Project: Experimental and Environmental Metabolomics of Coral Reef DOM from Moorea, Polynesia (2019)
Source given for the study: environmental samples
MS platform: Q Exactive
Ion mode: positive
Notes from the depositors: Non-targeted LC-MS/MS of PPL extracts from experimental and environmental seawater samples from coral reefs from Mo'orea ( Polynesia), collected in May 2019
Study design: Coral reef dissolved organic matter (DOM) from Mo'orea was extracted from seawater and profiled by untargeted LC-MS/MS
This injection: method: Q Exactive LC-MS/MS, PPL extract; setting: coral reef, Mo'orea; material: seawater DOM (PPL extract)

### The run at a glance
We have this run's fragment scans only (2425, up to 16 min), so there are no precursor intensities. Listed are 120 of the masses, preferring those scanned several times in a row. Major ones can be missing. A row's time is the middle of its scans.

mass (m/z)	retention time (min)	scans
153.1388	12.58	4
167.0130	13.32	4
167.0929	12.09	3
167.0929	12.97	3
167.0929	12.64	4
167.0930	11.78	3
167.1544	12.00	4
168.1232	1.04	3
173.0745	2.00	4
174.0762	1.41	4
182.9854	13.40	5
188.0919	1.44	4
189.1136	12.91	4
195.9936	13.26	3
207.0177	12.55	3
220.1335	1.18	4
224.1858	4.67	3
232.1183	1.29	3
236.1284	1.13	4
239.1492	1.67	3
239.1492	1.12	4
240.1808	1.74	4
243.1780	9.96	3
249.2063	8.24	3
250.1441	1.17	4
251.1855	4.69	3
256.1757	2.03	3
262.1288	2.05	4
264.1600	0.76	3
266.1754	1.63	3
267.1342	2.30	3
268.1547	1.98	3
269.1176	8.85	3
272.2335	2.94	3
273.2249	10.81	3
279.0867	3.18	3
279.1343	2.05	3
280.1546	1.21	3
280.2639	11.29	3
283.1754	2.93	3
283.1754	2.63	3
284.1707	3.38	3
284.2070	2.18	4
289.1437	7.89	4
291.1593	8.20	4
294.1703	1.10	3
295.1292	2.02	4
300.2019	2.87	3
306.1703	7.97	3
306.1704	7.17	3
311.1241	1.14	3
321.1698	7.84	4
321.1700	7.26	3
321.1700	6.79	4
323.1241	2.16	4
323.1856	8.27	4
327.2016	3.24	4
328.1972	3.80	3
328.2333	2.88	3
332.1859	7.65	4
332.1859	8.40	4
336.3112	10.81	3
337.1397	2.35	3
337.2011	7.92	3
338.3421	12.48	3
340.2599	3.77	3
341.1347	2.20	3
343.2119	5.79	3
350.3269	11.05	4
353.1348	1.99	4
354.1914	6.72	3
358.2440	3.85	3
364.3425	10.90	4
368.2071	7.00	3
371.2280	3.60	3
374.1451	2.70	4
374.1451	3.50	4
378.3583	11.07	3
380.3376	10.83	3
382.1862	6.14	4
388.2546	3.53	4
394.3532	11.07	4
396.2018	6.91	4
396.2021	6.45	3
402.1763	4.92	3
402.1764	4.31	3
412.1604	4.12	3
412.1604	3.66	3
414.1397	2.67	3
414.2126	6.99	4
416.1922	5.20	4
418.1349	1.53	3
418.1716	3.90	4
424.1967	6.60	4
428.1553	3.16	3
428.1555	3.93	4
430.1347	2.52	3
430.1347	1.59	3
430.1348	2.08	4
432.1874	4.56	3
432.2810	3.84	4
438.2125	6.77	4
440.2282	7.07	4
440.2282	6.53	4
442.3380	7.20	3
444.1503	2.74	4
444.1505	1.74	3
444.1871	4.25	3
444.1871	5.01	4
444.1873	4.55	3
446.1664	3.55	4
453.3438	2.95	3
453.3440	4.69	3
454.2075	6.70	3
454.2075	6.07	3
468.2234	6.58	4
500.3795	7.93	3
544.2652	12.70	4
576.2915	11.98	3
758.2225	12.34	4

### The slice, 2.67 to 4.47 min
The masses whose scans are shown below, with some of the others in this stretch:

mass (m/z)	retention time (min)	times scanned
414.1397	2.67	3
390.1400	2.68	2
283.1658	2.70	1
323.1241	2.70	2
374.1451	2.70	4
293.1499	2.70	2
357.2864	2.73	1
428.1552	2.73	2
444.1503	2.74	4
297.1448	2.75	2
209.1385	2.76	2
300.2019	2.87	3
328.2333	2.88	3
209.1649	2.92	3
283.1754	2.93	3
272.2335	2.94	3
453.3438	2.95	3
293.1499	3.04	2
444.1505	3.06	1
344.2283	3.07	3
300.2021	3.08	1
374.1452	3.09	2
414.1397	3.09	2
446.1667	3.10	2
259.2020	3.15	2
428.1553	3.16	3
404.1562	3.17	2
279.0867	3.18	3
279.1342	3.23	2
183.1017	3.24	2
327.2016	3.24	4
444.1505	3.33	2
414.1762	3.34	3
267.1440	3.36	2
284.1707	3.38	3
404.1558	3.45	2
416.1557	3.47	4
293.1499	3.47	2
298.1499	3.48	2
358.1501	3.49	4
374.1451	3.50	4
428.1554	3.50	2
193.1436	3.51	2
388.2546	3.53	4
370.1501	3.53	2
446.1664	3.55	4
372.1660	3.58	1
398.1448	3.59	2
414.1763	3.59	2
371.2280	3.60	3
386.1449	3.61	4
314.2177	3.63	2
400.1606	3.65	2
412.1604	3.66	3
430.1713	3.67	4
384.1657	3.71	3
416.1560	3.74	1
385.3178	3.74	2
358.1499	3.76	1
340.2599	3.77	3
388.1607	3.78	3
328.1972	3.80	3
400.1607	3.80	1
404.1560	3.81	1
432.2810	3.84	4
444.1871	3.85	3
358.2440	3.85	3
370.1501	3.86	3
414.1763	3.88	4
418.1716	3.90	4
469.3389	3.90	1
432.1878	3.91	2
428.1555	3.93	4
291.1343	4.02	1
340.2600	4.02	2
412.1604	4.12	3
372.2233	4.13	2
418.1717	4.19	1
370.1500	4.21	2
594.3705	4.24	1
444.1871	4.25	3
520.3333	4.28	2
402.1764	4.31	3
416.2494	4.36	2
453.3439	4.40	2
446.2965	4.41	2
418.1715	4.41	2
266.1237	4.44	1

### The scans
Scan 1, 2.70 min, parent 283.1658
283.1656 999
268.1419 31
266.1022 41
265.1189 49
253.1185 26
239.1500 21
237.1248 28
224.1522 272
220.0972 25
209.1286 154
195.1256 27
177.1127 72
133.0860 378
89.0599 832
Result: Ion formula probably C14H23N2O4+. This ion alone may not settle the call. Estimated probability 0.89.
Fragment ions:
209.1286 C11H17N2O2+
224.1522 C12H20N2O2+•
283.1656 C14H23N2O4+ precursor

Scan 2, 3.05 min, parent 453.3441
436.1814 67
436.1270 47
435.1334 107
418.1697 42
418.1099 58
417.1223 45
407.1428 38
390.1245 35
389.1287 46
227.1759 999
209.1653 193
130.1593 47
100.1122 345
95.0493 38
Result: Ion formula probably C24H45N4O4+. Estimated probability 0.86.
Fragment ions:
100.1122 C6H14N+
130.1593 C8H20N+
209.1653 C12H21N2O+
227.1759 C12H23N2O2+

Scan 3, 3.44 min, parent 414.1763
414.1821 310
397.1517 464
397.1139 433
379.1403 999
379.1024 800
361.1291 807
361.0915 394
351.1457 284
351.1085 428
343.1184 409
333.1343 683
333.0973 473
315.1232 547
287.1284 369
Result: Ion C19H28NO9+, likely [M+NH4]+ of C19H24O9; structure open. Estimated probability 0.99.
Fragment ions:
287.1284 C17H19O4+
315.1232 C18H19O5+
333.0973 C17H17O7+
333.1343 C18H21O6+
343.1184 C19H19O6+
351.1085 C17H19O8+
361.1291 C19H21O7+
379.1403 C19H23O8+

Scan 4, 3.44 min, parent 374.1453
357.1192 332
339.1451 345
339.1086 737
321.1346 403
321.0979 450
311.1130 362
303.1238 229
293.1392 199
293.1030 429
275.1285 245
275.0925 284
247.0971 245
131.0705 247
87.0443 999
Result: Ion C16H24NO9+, likely [M+NH4]+ of C16H20O9; structure open. Estimated probability 0.99.
Fragment ions:
87.0443 C4H7O2+
131.0705 C6H11O3+
247.0971 C14H15O4+
275.0925 C15H15O5+
293.1030 C15H17O6+
311.1130 C15H19O7+
321.0979 C16H17O7+
339.1086 C16H19O8+
357.1192 C16H21O9+

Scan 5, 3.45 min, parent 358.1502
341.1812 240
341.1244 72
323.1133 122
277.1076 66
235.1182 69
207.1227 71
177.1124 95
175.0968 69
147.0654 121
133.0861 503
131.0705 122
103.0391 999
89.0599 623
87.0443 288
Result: Ion formula C16H24NO8+; adduct and structure open. Estimated probability 1.00.
Fragment ions:
87.0443 C4H7O2+
89.0599 C4H9O2+
103.0391 C4H7O3+
131.0705 C6H11O3+
133.0861 C6H13O3+
147.0654 C6H11O4+
175.0968 C8H15O4+
177.1124 C8H17O4+
207.1227 C9H19O5+
235.1182 C10H19O6+
277.1076 C15H17O5+
323.1133 C16H19O7+
341.1244 C16H21O8+

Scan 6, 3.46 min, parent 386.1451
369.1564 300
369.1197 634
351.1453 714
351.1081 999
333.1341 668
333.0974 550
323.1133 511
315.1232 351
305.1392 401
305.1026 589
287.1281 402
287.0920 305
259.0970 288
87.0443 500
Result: Ion C17H24NO9+, likely [M+NH4]+ of C17H20O9; structure open. Estimated probability 0.94.
Fragment ions:
87.0443 C4H7O2+
259.0970 C15H15O4+
287.0920 C16H15O5+
305.1026 C16H17O6+
323.1133 C16H19O7+
333.0974 C17H17O7+
351.1081 C17H19O8+
369.1197 C17H21O9+

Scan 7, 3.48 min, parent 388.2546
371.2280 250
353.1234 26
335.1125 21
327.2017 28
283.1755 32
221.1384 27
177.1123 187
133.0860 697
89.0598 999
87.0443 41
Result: Best structure, with high confidence: Octaethylene glycol, OCCOCCOCCOCCOCCOCCOCCOCCO (C16H34O9, [M+NH4]+). Estimated probability 0.91. Class: Organooxygen compounds.
Chance of each structure for C16H34O9 [M+NH4]+:
Octaethylene glycol, OCCOCCOCCOCCOCCOCCOCCOCCO: 0.91
not listed: 0.09
Fragment ions:
87.0443 C4H7O2+
89.0598 C4H9O2+
133.0860 C6H13O3+
177.1123 C8H17O4+
371.2280 C16H35O9+

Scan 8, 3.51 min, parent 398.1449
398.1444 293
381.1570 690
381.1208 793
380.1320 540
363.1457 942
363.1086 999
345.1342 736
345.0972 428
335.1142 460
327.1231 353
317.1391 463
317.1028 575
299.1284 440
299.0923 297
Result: Ion formula C18H24NO9+; adduct and structure open. Estimated probability 0.95.
Fragment ions:
299.0923 C17H15O5+
317.1028 C17H17O6+
345.0972 C18H17O7+
363.1086 C18H19O8+
398.1444 C18H24NO9+ precursor

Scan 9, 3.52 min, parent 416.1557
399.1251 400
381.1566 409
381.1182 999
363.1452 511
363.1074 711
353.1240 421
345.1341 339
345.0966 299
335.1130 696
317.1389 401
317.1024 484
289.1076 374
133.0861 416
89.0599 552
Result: Ion C18H26NO10+, likely [M+NH4]+ of C18H22O10; structure open. Estimated probability 0.98.
Fragment ions:
89.0599 C4H9O2+
133.0861 C6H13O3+
289.1076 C16H17O5+
317.1024 C17H17O6+
335.1130 C17H19O7+
345.0966 C18H17O7+
353.1240 C17H21O8+
363.1074 C18H19O8+
381.1182 C18H21O9+

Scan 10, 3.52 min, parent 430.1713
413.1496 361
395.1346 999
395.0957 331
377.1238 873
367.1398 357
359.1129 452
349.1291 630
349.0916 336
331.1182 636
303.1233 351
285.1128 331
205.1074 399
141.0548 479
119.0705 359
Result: Ion C19H28NO10+, likely [M+NH4]+ of C19H24O10; structure open. Estimated probability 0.96.
Fragment ions:
119.0705 C5H11O3+
141.0548 C7H9O3+
205.1074 C9H17O5+
285.1128 C17H17O4+
303.1233 C17H19O5+
331.1182 C18H19O6+
349.0916 C17H17O8+
349.1291 C18H21O7+
359.1129 C19H19O7+
367.1398 C18H23O8+
377.1238 C19H21O8+
395.1346 C19H23O9+

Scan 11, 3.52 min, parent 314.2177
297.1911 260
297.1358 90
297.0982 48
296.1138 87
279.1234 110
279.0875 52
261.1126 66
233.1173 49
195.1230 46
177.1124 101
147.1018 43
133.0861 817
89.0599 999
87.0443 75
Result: Ion C13H32NO7+, likely [M+NH4]+ of C13H28O7; structure open. Estimated probability 1.00.
Fragment ions:
87.0443 C4H7O2+
89.0599 C4H9O2+
133.0861 C6H13O3+
147.1018 C7H15O3+
195.1230 C8H19O5+
297.1911 C13H29O7+

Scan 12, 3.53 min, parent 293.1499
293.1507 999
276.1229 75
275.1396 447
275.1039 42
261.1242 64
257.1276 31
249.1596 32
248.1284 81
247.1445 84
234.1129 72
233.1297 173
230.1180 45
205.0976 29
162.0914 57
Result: Ion formula C15H21N2O4+; adduct and structure open. Estimated probability 1.00.
Fragment ions:
162.0914 C10H12NO+
205.0976 C11H13N2O2+
230.1180 C14H16NO2+
233.1297 C13H17N2O2+
234.1129 C13H16NO3+
247.1445 C14H19N2O2+
248.1284 C14H18NO3+
249.1596 C14H21N2O2+
261.1242 C14H17N2O3+
275.1396 C15H19N2O3+
276.1229 C15H18NO4+
293.1507 C15H21N2O4+ precursor

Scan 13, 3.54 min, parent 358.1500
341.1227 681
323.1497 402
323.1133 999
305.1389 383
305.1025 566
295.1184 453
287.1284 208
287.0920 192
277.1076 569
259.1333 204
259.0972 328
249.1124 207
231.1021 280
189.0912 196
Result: Ion formula C16H24NO8+; adduct and structure open. Estimated probability 1.00.
Fragment ions:
189.0912 C12H13O2+
231.1021 C14H15O3+
249.1124 C14H17O4+
259.0972 C15H15O4+
277.1076 C15H17O5+
287.0920 C16H15O5+
295.1184 C15H19O6+
305.1025 C16H17O6+
323.1133 C16H19O7+
341.1227 C16H21O8+

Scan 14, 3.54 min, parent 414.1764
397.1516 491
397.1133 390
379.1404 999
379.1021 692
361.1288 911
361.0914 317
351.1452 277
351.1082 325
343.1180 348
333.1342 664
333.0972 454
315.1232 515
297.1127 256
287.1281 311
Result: Ion C19H28NO9+, likely [M+NH4]+ of C19H24O9; structure open. Estimated probability 0.99.
Fragment ions:
287.1281 C17H19O4+
297.1127 C18H17O4+
315.1232 C18H19O5+
333.0972 C17H17O7+
333.1342 C18H21O6+
343.1180 C19H19O6+
351.1082 C17H19O8+
351.1452 C18H23O7+
361.1288 C19H21O7+
379.1404 C19H23O8+

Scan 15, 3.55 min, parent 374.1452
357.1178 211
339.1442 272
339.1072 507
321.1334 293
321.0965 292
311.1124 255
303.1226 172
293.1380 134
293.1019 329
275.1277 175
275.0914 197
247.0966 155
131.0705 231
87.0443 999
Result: Ion C16H24NO9+, likely [M+NH4]+ of C16H20O9; structure open. Estimated probability 1.00.
Fragment ions:
87.0443 C4H7O2+
131.0705 C6H11O3+
247.0966 C14H15O4+
275.0914 C15H15O5+
293.1019 C15H17O6+
311.1124 C15H19O7+
321.0965 C16H17O7+
339.1072 C16H19O8+
357.1178 C16H21O9+

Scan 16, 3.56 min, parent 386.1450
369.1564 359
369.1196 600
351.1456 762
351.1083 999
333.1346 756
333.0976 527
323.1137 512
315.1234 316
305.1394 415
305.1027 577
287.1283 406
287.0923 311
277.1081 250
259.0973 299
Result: Ion C17H24NO9+, likely [M+NH4]+ of C17H20O9; structure open. Estimated probability 0.95.
Fragment ions:
259.0973 C15H15O4+
277.1081 C15H17O5+
287.0923 C16H15O5+
305.1027 C16H17O6+
323.1137 C16H19O7+
333.0976 C17H17O7+
351.1083 C17H19O8+
369.1196 C17H21O9+

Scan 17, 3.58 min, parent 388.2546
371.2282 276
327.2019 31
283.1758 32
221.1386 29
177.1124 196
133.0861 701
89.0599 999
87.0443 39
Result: Best structure, with high confidence: Octaethylene glycol, OCCOCCOCCOCCOCCOCCOCCOCCO (C16H34O9, [M+NH4]+). Estimated probability 0.91.
Chance of each structure for C16H34O9 [M+NH4]+:
Octaethylene glycol, OCCOCCOCCOCCOCCOCCOCCOCCO: 0.91
not listed: 0.09
Fragment ions:
89.0599 C4H9O2+
133.0861 C6H13O3+
177.1124 C8H17O4+
371.2282 C16H35O9+

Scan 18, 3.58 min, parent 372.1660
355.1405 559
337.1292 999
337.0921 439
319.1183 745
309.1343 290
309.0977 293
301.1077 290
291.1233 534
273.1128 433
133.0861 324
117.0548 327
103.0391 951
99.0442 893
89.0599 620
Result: Ion formula C17H26NO8+; adduct and structure open. Estimated probability 1.00.
Fragment ions:
89.0599 C4H9O2+
99.0442 C5H7O2+
103.0391 C4H7O3+
117.0548 C5H9O3+
133.0861 C6H13O3+
273.1128 C16H17O4+
291.1233 C16H19O5+
301.1077 C17H17O5+
309.0977 C15H17O7+
309.1343 C16H21O6+
319.1183 C17H19O6+
337.1292 C17H21O7+

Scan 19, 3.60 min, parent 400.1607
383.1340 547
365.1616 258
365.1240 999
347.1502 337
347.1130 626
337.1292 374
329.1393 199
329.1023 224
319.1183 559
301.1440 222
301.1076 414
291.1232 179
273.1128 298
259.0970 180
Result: Ion formula C18H26NO9+; adduct and structure open. Estimated probability 1.00.
Fragment ions:
259.0970 C15H15O4+
273.1128 C16H17O4+
291.1232 C16H19O5+
301.1076 C17H17O5+
319.1183 C17H19O6+
329.1023 C18H17O6+
337.1292 C17H21O7+
347.1130 C18H19O7+
365.1240 C18H21O8+
383.1340 C18H23O9+

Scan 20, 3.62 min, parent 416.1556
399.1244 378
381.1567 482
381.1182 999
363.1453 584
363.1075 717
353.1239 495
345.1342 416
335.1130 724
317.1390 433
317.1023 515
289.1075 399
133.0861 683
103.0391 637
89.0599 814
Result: Ion C18H26NO10+, likely [M+NH4]+ of C18H22O10; structure open. Estimated probability 0.97.
Fragment ions:
89.0599 C4H9O2+
103.0391 C4H7O3+
133.0861 C6H13O3+
289.1075 C16H17O5+
317.1023 C17H17O6+
335.1130 C17H19O7+
353.1239 C17H21O8+
363.1075 C18H19O8+
381.1182 C18H21O9+

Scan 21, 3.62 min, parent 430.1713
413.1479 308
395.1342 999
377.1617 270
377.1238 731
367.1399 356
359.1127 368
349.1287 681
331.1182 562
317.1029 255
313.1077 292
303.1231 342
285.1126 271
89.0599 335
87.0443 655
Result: Ion C19H28NO10+, likely [M+NH4]+ of C19H24O10; structure open. Estimated probability 0.97.
Fragment ions:
87.0443 C4H7O2+
89.0599 C4H9O2+
285.1126 C17H17O4+
303.1231 C17H19O5+
313.1077 C18H17O5+
317.1029 C17H17O6+
331.1182 C18H19O6+
349.1287 C18H21O7+
359.1127 C19H19O7+
367.1399 C18H23O8+
377.1238 C19H21O8+
395.1342 C19H23O9+

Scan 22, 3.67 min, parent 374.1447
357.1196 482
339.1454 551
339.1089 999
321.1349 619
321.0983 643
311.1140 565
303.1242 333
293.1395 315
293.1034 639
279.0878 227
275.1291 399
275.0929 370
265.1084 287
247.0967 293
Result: Ion C16H24NO9+, likely [M+NH4]+ of C16H20O9; structure open. Estimated probability 0.99.
Fragment ions:
247.0967 C14H15O4+
265.1084 C14H17O5+
311.1140 C15H19O7+
321.0983 C16H17O7+
339.1089 C16H19O8+
357.1196 C16H21O9+

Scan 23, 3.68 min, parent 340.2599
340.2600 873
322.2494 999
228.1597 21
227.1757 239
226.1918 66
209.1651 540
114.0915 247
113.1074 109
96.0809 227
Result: Ion formula C18H34N3O3+; adduct and structure open. Estimated probability 0.99.
Fragment ions:
96.0809 C6H10N+
113.1074 C6H13N2+
114.0915 C6H12NO+
209.1651 C12H21N2O+
226.1918 C12H24N3O+
227.1757 C12H23N2O2+
322.2494 C18H32N3O2+
340.2600 C18H34N3O3+ precursor

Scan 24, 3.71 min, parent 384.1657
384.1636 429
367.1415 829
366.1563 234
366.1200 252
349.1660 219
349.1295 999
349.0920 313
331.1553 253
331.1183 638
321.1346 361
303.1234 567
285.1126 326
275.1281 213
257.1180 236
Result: Ion formula C18H26NO8+; adduct and structure open. Estimated probability 1.00.
Fragment ions:
257.1180 C16H17O3+
275.1281 C16H19O4+
285.1126 C17H17O4+
303.1234 C17H19O5+
321.1346 C17H21O6+
331.1183 C18H19O6+
349.1295 C18H21O7+
366.1563 C18H24NO7+
384.1636 C18H26NO8+ precursor

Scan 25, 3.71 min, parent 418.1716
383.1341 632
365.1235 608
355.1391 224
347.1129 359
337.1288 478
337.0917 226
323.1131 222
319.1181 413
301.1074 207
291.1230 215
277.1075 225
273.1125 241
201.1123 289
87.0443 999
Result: Ion C18H28NO10+, likely [M+NH4]+ of C18H24O10; structure open. Estimated probability 0.93.
Fragment ions:
87.0443 C4H7O2+
201.1123 C10H17O4+
273.1125 C16H17O4+
277.1075 C15H17O5+
291.1230 C16H19O5+
301.1074 C17H17O5+
319.1181 C17H19O6+
323.1131 C16H19O7+
337.0917 C16H17O8+
337.1288 C17H21O7+
347.1129 C18H19O7+
355.1391 C17H23O8+
365.1235 C18H21O8+
383.1341 C18H23O9+

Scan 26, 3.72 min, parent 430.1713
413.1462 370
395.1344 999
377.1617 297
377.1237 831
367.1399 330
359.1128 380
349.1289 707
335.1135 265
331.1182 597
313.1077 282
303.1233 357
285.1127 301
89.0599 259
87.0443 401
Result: Ion C19H28NO10+, likely [M+NH4]+ of C19H24O10; structure open. Estimated probability 0.97.
Fragment ions:
87.0443 C4H7O2+
89.0599 C4H9O2+
285.1127 C17H17O4+
303.1233 C17H19O5+
313.1077 C18H17O5+
331.1182 C18H19O6+
335.1135 C17H19O7+
349.1289 C18H21O7+
359.1128 C19H19O7+
367.1399 C18H23O8+
377.1237 C19H21O8+
395.1344 C19H23O9+
413.1462 C19H25O10+

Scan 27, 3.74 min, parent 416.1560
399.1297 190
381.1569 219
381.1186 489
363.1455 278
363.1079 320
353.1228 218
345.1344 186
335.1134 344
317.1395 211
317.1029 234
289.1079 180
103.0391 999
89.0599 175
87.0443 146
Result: Ion C18H26NO10+, likely [M+NH4]+ of C18H22O10; structure open. Estimated probability 0.97.
Fragment ions:
87.0443 C4H7O2+
89.0599 C4H9O2+
103.0391 C4H7O3+
289.1079 C16H17O5+
317.1029 C17H17O6+
335.1134 C17H19O7+
353.1228 C17H21O8+
363.1079 C18H19O8+
381.1186 C18H21O9+
399.1297 C18H23O10+

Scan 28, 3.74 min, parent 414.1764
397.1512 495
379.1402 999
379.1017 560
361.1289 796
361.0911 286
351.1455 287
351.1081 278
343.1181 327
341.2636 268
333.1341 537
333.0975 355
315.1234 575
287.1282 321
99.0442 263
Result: Ion C19H28NO9+, likely [M+NH4]+ of C19H24O9; structure open. Estimated probability 0.98.
Fragment ions:
99.0442 C5H7O2+
287.1282 C17H19O4+
315.1234 C18H19O5+
333.0975 C17H17O7+
333.1341 C18H21O6+
343.1181 C19H19O6+
351.1081 C17H19O8+
351.1455 C18H23O7+
361.1289 C19H21O7+
379.1402 C19H23O8+

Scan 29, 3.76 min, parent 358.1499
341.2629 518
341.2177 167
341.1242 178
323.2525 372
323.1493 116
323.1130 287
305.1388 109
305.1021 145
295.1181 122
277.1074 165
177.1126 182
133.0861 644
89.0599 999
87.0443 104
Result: Ion C16H24NO8+, likely [M+NH4]+ of C16H20O8; structure open. Estimated probability 0.97.
Fragment ions:
87.0443 C4H7O2+
89.0599 C4H9O2+
133.0861 C6H13O3+
177.1126 C8H17O4+
277.1074 C15H17O5+
295.1181 C15H19O6+
305.1021 C16H17O6+
323.1130 C16H19O7+
341.1242 C16H21O8+

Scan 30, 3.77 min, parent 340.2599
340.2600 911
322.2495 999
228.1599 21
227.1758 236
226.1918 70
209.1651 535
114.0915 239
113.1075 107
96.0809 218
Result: Ion formula C18H34N3O3+; adduct and structure open. Estimated probability 0.99.
Fragment ions:
96.0809 C6H10N+
113.1075 C6H13N2+
114.0915 C6H12NO+
209.1651 C12H21N2O+
226.1918 C12H24N3O+
227.1758 C12H23N2O2+
322.2495 C18H32N3O2+
340.2600 C18H34N3O3+ precursor

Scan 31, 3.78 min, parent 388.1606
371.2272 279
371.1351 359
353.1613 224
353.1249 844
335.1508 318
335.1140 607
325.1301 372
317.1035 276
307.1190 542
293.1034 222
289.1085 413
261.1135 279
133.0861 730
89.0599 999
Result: Ion C17H26NO9+, likely [M+NH4]+ of C17H22O9; structure open. Estimated probability 0.99.
Fragment ions:
89.0599 C4H9O2+
133.0861 C6H13O3+
261.1135 C15H17O4+
293.1034 C15H17O6+
307.1190 C16H19O6+
335.1140 C17H19O7+
371.1351 C17H23O9+

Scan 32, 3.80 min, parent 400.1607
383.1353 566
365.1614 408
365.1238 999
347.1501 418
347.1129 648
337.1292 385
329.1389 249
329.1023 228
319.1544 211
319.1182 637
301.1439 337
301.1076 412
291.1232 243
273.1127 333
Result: Ion formula C18H26NO9+; adduct and structure open. Estimated probability 1.00.
Fragment ions:
273.1127 C16H17O4+
291.1232 C16H19O5+
301.1076 C17H17O5+
319.1182 C17H19O6+
329.1023 C18H17O6+
337.1292 C17H21O7+
347.1129 C18H19O7+
365.1238 C18H21O8+
383.1353 C18H23O9+

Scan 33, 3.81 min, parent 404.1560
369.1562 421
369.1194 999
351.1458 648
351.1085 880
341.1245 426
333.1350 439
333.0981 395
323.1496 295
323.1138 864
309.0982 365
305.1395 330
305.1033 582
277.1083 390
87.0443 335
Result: Ion C17H26NO10+, likely [M+NH4]+ of C17H22O10; structure open. Estimated probability 0.94.
Fragment ions:
87.0443 C4H7O2+
277.1083 C15H17O5+
305.1033 C16H17O6+
309.0982 C15H17O7+
323.1138 C16H19O7+
333.0981 C17H17O7+
341.1245 C16H21O8+
351.1085 C17H19O8+
369.1194 C17H21O9+

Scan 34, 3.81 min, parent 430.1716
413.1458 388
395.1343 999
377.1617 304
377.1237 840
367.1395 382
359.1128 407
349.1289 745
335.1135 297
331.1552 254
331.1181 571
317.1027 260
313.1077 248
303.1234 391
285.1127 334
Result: Ion C19H28NO10+, likely [M+NH4]+ of C19H24O10; structure open. Estimated probability 0.96.
Fragment ions:
285.1127 C17H17O4+
303.1234 C17H19O5+
313.1077 C18H17O5+
317.1027 C17H17O6+
331.1181 C18H19O6+
335.1135 C17H19O7+
349.1289 C18H21O7+
359.1128 C19H19O7+
367.1395 C18H23O8+
377.1237 C19H21O8+
395.1343 C19H23O9+
413.1458 C19H25O10+

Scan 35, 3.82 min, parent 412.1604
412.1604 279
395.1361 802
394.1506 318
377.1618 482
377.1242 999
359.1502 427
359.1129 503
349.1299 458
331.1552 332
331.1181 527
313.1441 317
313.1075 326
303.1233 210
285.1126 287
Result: Ion formula C19H26NO9+; adduct and structure open. Estimated probability 0.99.
Fragment ions:
285.1126 C17H17O4+
303.1233 C17H19O5+
313.1075 C18H17O5+
331.1181 C18H19O6+
359.1129 C19H19O7+
377.1242 C19H21O8+
394.1506 C19H24NO8+
412.1604 C19H26NO9+ precursor

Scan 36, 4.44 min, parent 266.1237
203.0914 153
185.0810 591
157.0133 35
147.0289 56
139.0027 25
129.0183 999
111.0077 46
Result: [M+NH4]+ of C10H16O7; best candidate, uncertain: 2-(2-butoxy-2-oxoethyl)-2-hydroxybutanedioic acid, CCCCOC(=O)CC(O)(CC(=O)O)C(=O)O. Estimated probability 0.60.
Chance of each structure for C10H16O7 [M+NH4]+:
2-(2-butoxy-2-oxoethyl)-2-hydroxybutanedioic acid, CCCCOC(=O)CC(O)(CC(=O)O)C(=O)O: 0.60
not listed: 0.40
Fragment ions:
111.0077 C5H3O3+
129.0183 C5H5O4+
147.0289 C5H7O5+
185.0810 C9H13O4+
203.0914 C9H15O5+

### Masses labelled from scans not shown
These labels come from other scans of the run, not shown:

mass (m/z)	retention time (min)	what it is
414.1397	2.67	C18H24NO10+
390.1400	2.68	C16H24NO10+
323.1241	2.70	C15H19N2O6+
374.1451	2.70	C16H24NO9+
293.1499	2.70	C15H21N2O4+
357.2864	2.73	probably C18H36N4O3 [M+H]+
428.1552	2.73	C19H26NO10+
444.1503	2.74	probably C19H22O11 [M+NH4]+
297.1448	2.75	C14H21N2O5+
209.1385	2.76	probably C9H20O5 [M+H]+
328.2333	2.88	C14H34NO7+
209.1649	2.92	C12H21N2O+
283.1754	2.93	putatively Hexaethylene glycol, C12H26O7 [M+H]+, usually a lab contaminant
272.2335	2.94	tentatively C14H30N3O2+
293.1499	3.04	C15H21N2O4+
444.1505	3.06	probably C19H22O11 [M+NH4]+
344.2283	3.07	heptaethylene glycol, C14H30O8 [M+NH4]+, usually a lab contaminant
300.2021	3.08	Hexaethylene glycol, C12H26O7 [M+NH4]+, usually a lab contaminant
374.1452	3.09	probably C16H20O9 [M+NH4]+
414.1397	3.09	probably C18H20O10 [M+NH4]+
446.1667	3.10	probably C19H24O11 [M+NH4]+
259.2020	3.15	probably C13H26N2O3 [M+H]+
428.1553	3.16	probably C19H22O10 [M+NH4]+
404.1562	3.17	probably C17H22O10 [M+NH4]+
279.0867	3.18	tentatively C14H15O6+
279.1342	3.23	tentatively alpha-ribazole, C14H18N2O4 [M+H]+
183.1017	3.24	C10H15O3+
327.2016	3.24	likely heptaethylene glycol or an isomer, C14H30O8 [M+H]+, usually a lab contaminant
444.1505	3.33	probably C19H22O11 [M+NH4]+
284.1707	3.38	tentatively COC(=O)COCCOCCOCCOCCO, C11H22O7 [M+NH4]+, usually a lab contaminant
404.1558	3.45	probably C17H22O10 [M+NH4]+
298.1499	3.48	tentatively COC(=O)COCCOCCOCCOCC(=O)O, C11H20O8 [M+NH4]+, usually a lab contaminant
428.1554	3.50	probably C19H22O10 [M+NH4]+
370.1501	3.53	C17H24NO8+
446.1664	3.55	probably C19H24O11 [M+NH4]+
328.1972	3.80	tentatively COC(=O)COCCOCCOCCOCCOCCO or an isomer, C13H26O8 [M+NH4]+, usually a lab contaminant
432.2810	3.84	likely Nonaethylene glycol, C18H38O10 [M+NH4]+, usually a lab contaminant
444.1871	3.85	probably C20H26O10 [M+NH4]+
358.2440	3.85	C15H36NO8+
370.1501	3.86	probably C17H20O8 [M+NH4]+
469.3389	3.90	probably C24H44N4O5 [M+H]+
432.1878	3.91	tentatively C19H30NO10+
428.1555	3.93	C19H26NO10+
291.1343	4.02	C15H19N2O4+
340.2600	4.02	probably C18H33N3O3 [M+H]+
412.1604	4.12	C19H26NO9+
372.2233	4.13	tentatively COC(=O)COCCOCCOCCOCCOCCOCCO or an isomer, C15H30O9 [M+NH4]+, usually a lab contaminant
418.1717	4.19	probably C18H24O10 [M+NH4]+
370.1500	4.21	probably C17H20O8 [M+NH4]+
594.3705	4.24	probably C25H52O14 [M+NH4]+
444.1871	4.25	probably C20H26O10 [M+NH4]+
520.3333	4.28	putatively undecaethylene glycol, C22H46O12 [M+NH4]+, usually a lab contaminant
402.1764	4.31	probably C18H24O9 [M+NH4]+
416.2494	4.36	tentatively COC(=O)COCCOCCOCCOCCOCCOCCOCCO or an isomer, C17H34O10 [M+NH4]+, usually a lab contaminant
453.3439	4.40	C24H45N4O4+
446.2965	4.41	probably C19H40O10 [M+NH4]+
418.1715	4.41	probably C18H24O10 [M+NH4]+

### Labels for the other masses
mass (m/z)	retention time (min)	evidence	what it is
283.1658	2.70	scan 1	tentatively C14H23N2O4+
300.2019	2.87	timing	probably [M+NH4]+ of the molecule that gives 283.1754 (putatively Hexaethylene glycol), usually a lab contaminant
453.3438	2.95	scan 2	tentatively C24H45N4O4+
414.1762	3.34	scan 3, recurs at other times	probably C19H24O9 [M+NH4]+ (perhaps background, or a peak's tail)
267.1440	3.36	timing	probably [M+H]+ of the molecule that gives 284.1707 (tentatively COC(=O)COCCOCCOCCOCCO), usually a lab contaminant
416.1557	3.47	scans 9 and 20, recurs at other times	probably C18H22O10 [M+NH4]+ (perhaps background, or a peak's tail)
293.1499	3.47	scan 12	C15H21N2O4+
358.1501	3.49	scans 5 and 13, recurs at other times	C16H24NO8+ (perhaps background, or a peak's tail)
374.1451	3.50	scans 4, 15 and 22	probably C16H20O9 [M+NH4]+
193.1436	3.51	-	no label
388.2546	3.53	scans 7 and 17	Octaethylene glycol, C16H34O9 [M+NH4]+, usually a lab contaminant
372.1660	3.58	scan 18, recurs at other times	C17H26NO8+ (perhaps background, or a peak's tail)
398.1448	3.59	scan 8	C18H24NO9+
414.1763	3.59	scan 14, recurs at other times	probably C19H24O9 [M+NH4]+ (perhaps background, or a peak's tail)
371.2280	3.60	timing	probably [M+H]+ of the molecule that gives 388.2546 (Octaethylene glycol), usually a lab contaminant
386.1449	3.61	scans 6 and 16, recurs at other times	probably C17H20O9 [M+NH4]+ (perhaps background, or a peak's tail)
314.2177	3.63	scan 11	probably C13H28O7 [M+NH4]+
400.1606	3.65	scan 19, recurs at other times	C18H26NO9+ (perhaps background, or a peak's tail)
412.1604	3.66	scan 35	C19H26NO9+
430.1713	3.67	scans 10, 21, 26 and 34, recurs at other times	probably C19H24O10 [M+NH4]+ (perhaps background, or a peak's tail)
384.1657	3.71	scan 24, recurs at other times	C18H26NO8+ (perhaps background, or a peak's tail)
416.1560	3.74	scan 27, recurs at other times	probably C18H22O10 [M+NH4]+ (perhaps background, or a peak's tail)
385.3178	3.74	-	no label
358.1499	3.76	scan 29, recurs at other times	probably C16H20O8 [M+NH4]+ (perhaps background, or a peak's tail)
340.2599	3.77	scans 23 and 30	C18H34N3O3+
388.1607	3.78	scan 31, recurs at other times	probably C17H22O9 [M+NH4]+ (perhaps background, or a peak's tail)
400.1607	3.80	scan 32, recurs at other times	C18H26NO9+ (perhaps background, or a peak's tail)
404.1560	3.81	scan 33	probably C17H22O10 [M+NH4]+
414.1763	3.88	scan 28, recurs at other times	probably C19H24O9 [M+NH4]+ (perhaps background, or a peak's tail)
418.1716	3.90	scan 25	probably C18H24O10 [M+NH4]+
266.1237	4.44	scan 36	tentatively 2-(2-butoxy-2-oxoethyl)-2-hydroxybutanedioic acid, C10H16O7 [M+NH4]+

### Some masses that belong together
- At 2.93 min, 2 masses probably come from one molecule, putatively Hexaethylene glycol (C12H26O7), usually a lab contaminant: 283.1754 [M+H]+ and 300.2019 [M+NH4]+.
- At 3.38 min, 2 masses probably come from one molecule, tentatively COC(=O)COCCOCCOCCOCCO (C11H22O7), usually a lab contaminant: 284.1707 [M+NH4]+ and 267.1440 [M+H]+.
- At 3.53 min, 2 masses probably come from one molecule, Octaethylene glycol (C16H34O9), usually a lab contaminant: 388.2546 [M+NH4]+ and 371.2280 [M+H]+.